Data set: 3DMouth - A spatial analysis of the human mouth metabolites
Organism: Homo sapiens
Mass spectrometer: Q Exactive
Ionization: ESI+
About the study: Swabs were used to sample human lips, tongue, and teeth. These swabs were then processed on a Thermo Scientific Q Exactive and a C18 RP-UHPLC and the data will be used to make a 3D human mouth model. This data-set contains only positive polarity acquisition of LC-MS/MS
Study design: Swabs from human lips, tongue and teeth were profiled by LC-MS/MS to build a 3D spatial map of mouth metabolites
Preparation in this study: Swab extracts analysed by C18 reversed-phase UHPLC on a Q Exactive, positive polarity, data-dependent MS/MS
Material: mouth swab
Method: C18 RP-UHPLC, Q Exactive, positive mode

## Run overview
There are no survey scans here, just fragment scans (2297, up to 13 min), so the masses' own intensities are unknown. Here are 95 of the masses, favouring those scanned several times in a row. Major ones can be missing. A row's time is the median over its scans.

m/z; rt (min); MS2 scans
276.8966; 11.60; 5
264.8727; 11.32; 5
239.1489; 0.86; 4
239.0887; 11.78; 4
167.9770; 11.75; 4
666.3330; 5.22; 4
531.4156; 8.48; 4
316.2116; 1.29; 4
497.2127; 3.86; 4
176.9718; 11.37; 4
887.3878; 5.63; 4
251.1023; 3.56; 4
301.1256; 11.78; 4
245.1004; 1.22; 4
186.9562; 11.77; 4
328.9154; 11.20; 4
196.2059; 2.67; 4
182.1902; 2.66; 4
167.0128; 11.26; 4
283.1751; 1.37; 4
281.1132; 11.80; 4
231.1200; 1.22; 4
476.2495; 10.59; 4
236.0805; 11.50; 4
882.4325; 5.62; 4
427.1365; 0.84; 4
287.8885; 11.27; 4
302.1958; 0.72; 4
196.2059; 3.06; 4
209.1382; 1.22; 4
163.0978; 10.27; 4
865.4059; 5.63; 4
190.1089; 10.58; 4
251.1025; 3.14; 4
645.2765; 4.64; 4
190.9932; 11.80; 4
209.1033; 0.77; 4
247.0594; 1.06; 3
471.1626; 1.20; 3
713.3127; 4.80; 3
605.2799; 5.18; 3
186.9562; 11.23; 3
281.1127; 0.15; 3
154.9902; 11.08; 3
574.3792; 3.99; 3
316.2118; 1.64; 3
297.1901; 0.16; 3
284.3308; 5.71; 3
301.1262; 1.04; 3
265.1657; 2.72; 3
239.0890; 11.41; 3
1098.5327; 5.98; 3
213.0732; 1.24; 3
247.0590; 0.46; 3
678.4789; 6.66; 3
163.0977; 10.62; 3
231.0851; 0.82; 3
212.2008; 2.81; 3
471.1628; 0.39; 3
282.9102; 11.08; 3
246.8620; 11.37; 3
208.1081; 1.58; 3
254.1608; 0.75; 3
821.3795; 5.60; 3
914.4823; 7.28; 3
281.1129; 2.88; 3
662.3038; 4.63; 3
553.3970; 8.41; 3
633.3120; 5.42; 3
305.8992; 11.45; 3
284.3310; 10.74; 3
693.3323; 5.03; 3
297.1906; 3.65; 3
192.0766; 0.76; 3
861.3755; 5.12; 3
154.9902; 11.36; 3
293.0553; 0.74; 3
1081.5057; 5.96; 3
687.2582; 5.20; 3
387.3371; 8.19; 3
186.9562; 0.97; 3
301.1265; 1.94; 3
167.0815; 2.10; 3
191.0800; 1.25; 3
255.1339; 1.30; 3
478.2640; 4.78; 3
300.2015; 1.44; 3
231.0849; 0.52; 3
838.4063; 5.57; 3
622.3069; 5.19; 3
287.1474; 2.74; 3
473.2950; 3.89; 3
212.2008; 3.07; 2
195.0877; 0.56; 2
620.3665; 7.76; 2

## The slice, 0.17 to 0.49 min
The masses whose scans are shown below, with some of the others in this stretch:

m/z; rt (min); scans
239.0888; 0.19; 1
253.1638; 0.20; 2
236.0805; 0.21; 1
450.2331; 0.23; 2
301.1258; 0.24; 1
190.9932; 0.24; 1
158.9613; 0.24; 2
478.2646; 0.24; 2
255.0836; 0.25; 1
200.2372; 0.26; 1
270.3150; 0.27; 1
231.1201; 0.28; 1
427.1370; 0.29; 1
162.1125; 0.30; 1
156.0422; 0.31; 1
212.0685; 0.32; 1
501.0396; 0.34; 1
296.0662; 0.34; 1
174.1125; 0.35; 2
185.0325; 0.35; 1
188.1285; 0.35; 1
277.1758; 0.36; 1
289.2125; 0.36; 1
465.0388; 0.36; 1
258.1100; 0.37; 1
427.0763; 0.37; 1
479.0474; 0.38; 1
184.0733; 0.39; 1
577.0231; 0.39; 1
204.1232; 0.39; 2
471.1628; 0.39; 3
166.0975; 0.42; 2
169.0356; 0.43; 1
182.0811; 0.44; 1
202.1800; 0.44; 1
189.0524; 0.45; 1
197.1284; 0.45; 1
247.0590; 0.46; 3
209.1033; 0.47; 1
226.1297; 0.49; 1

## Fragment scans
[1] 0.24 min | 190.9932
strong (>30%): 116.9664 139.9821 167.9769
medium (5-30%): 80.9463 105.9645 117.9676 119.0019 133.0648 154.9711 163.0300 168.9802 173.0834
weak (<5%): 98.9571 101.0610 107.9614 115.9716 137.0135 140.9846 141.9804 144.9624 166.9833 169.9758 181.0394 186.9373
Likely inorganic or metal-containing ion. Estimated probability 0.80.

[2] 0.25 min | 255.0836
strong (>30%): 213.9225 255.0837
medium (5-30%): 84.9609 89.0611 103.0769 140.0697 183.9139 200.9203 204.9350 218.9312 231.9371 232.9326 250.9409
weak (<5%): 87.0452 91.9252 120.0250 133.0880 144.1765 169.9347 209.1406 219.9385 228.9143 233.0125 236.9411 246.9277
Tentative composition C10H16NaO6+. This ion alone may not settle the call.

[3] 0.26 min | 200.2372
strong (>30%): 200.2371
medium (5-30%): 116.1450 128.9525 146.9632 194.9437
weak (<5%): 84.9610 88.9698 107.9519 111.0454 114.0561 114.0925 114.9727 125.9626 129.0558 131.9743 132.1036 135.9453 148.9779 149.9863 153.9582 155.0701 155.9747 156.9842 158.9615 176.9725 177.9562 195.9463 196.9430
Tentative composition C13H30N+. This scan alone may not settle the call.

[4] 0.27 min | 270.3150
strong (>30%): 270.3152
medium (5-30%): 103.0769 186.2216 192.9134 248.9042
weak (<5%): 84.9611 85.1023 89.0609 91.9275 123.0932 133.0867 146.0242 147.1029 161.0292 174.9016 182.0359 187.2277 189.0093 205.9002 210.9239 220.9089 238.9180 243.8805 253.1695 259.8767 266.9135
Tentative composition C18H40N+.

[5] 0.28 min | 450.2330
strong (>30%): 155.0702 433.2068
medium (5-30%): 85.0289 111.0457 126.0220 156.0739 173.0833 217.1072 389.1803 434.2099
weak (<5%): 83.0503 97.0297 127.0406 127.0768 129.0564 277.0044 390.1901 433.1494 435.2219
[M+NH4]+ of C20H32O10, probably 1,4,7,14,17,20-hexaoxacyclohexacosane-8,13,21,26-tetrone, O=C1CCCCC(=O)OCCOCCOC(=O)CCCCC(=O)OCCOCCO1. Estimated probability 0.73.
Possible structures for C20H32O10 [M+NH4]+ (probability):
1,4,7,14,17,20-hexaoxacyclohexacosane-8,13,21,26-tetrone, O=C1CCCCC(=O)OCCOCCOC(=O)CCCCC(=O)OCCOCCO1 0.73
not listed 0.27
Annotated peaks:
433.2068 C20H33O10+ (loss of NH3)
389.1803 C18H29O9+ (loss of C2H7NO)
217.1072 C10H17O5+
173.0833 C11H11NO+•
85.0289 C4H5O2+

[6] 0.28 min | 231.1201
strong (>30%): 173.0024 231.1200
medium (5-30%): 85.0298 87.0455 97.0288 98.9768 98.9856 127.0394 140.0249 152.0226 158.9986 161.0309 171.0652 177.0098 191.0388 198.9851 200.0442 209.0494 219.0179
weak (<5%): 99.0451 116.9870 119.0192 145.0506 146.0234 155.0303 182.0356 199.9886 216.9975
Tentative composition C9H20NaO5+. This scan alone may not settle the call. Some main peaks are unassigned, so the spectrum may be mixed.

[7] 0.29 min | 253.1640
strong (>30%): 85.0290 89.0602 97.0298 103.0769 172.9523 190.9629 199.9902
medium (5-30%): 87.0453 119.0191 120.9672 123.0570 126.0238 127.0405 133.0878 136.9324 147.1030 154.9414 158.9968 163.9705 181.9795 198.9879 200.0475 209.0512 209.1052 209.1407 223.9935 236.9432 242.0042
Composition C11H25O6+; not identified further. This scan alone may not settle the call. Some main peaks are unassigned, so the spectrum may be mixed.

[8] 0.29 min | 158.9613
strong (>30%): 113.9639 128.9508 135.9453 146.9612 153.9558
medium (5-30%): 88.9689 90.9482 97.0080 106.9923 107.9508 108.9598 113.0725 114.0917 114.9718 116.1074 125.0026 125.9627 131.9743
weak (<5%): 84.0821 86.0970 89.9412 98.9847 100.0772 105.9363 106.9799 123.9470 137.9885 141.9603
Likely salt cluster ion. Estimated probability 0.80.

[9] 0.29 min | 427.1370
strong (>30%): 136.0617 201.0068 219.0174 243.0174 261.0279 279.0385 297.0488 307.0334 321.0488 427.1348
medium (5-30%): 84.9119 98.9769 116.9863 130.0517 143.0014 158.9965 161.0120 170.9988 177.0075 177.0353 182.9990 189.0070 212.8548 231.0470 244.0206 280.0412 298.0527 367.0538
Tentative composition C18H28KO9+. This ion alone may not settle the call. Some main peaks are unassigned, so the spectrum may be mixed.

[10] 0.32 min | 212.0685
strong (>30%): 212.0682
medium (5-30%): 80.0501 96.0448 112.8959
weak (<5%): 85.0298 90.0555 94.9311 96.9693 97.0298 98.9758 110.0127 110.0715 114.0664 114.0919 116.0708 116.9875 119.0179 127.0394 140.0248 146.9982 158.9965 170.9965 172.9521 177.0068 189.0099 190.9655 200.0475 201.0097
Tentative composition C8H15KNO3+. This ion alone may not settle the call.

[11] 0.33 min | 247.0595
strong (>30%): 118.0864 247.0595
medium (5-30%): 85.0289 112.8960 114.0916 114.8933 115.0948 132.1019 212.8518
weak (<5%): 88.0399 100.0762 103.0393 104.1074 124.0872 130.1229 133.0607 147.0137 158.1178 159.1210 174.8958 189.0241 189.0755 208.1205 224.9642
Fragments with one fitting formula: 118.0864 C5H12NO2+, 85.0289 C4H5O2+.

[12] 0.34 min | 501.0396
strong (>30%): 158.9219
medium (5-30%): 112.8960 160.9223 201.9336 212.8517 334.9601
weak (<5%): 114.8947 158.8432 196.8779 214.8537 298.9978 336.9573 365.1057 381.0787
Likely inorganic or metal-containing ion. Estimated probability 0.80.

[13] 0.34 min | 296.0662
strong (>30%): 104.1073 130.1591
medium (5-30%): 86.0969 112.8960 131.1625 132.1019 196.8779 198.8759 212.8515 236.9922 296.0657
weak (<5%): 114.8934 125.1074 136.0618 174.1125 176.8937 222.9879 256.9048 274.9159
[M+K]+ of C8H20NO6P, probably Glycero-3-phosphocholine, C[N+](C)(C)CCOP(=O)([O-])OCC(O)CO. Estimated probability 0.73. Likely class: Glycerophospholipids.
Possible structures for C8H20NO6P [M+K]+ (probability):
Glycero-3-phosphocholine, C[N+](C)(C)CCOP(=O)([O-])OCC(O)CO 0.73
beta-glycerylphosphocholine, C[N+](C)(C)CCOP(=O)([O-])OC(CO)CO 0.05
not listed 0.22
Annotated peaks:
296.0657 precursor
236.9922 C5H11KO6P+ (loss of C3H9N)
132.1019 C6H14NO2+
104.1073 C5H14NO+ choline
86.0969 C5H12N+

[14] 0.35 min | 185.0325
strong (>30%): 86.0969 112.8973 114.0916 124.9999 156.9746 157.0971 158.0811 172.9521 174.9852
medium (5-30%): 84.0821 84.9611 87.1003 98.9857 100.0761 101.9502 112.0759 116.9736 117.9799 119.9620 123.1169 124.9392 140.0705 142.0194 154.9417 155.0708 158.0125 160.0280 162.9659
Not annotated.

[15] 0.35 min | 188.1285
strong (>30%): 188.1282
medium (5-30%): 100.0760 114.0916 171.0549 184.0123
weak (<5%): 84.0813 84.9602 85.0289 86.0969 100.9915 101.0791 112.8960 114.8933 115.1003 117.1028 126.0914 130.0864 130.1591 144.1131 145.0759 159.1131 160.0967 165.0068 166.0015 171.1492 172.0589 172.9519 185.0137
Tentative composition C9H18NO3+. Estimated probability 0.76.
Annotated peaks:
188.1282 precursor
160.0967 C7H14NO3+ (loss of C2H4)
130.0864 C6H12NO2+ (loss of C3H6O)
126.0914 C7H12NO+ (loss of C2H6O2)
114.0916 C6H12NO+ (loss of C3H6O2)
100.0760 C5H10NO+ (loss of C4H8O2)
86.0969 C5H12N+
85.0289 C4H5O2+
84.0813 C5H10N+

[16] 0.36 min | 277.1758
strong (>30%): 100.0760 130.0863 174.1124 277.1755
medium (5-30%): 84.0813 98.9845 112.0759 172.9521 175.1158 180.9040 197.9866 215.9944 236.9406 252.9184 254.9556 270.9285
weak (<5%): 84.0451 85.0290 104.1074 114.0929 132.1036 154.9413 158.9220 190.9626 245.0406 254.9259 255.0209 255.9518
Tentative composition C12H25N2O5+. This ion alone may not settle the call. Estimated probability 0.75.
Annotated peaks:
277.1755 precursor
174.1124 C8H16NO3+
130.0863 C6H12NO2+
112.0759 C6H10NO+
104.1074 C5H14NO+
100.0760 C5H10NO+
85.0290 C4H5O2+
84.0813 C5H10N+
84.0451 C4H6NO+

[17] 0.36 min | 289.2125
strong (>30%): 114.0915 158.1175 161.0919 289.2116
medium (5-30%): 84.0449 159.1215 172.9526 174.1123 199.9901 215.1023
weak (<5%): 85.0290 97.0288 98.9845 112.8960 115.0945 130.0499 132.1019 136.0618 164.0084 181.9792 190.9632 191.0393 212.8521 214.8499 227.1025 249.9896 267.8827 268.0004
Ion C14H29N2O4+, likely [M+H]+ of C14H28N2O4; structure open. Estimated probability 0.78.
Annotated peaks:
289.2116 precursor
174.1123 C8H16NO3+
161.0919 C6H13N2O3+
158.1175 C8H16NO2+
130.0499 C5H8NO3+
114.0915 C6H12NO+
85.0290 C4H5O2+
84.0449 C4H6NO+

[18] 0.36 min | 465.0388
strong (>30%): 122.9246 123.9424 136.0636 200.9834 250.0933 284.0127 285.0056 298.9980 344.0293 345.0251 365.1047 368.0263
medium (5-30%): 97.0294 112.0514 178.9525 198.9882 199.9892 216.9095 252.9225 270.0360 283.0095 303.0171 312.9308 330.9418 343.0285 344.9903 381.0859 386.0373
Fragments with one fitting formula: 97.0294 C5H5O2+.

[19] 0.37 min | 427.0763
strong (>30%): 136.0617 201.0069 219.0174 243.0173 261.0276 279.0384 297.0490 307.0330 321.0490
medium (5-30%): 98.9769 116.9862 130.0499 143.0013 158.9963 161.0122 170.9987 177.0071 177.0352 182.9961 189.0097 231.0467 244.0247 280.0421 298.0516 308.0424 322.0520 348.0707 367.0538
Neutral losses: C2H4O2 to 367.0538. Fragments with one fitting formula: 130.0499 C5H8NO3+.

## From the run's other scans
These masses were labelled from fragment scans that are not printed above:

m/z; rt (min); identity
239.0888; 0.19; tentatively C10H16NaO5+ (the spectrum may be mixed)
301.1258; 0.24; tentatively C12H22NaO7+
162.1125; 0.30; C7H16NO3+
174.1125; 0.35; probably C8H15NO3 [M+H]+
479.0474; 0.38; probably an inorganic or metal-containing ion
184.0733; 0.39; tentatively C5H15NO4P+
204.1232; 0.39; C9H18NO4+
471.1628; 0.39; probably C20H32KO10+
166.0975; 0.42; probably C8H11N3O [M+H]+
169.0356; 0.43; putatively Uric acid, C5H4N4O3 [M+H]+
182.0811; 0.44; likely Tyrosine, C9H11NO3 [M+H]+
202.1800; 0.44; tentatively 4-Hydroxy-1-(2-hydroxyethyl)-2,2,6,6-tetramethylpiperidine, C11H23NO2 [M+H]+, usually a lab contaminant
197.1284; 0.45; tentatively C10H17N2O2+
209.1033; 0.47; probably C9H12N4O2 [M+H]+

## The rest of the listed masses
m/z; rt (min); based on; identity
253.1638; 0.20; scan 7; probably C11H25O6+ (the spectrum may be mixed)
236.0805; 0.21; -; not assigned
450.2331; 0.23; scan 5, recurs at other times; likely 1,4,7,14,17,20-hexaoxacyclohexacosane-8,13,21,26-tetrone, C20H32O10 [M+NH4]+, usually a lab contaminant (perhaps background, or a peak's tail)
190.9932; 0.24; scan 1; probably an inorganic or metal-containing ion
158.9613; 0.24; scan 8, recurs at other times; probably a salt cluster ion (perhaps background, or a peak's tail)
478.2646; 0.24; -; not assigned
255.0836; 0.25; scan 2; tentatively C10H16NaO6+
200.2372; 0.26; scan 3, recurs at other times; tentatively C13H30N+ (perhaps background, or a peak's tail)
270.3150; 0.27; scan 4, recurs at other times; tentatively C18H40N+ (perhaps background, or a peak's tail)
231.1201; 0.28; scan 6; tentatively C9H20NaO5+ (the spectrum may be mixed)
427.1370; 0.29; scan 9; tentatively C18H28KO9+ (the spectrum may be mixed)
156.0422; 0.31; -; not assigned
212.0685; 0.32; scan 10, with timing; probably [M+K]+ of the molecule that gives 174.1125 (C8H15NO3)
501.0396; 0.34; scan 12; probably an inorganic or metal-containing ion
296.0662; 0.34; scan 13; likely Glycero-3-phosphocholine, C8H20NO6P [M+K]+
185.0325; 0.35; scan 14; not assigned
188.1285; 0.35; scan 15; tentatively C9H18NO3+
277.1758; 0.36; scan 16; tentatively C12H25N2O5+
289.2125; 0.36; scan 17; probably C14H28N2O4 [M+H]+
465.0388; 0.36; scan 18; not assigned
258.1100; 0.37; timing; probably [M+H]+ of the molecule that gives 296.0662 (likely Glycero-3-phosphocholine)
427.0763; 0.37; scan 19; not assigned
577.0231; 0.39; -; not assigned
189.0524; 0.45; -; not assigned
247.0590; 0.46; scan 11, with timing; probably [M+K]+ of the molecule that gives 209.1033 (C9H12N4O2)
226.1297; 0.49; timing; probably [M+NH4]+ of the molecule that gives 209.1033 (C9H12N4O2)

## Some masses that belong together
- At 0.34 min, 2 masses probably come from one molecule, likely Glycero-3-phosphocholine (C8H20NO6P): 296.0662 [M+K]+ and 258.1100 [M+H]+.
- At 0.35 min, 2 masses probably come from one molecule, C8H15NO3: 174.1125 [M+H]+ and 212.0685 [M+K]+.
- At 0.47 min, 3 masses probably come from one molecule, C9H12N4O2: 209.1033 [M+H]+, 226.1297 [M+NH4]+ and 247.0590 [M+K]+.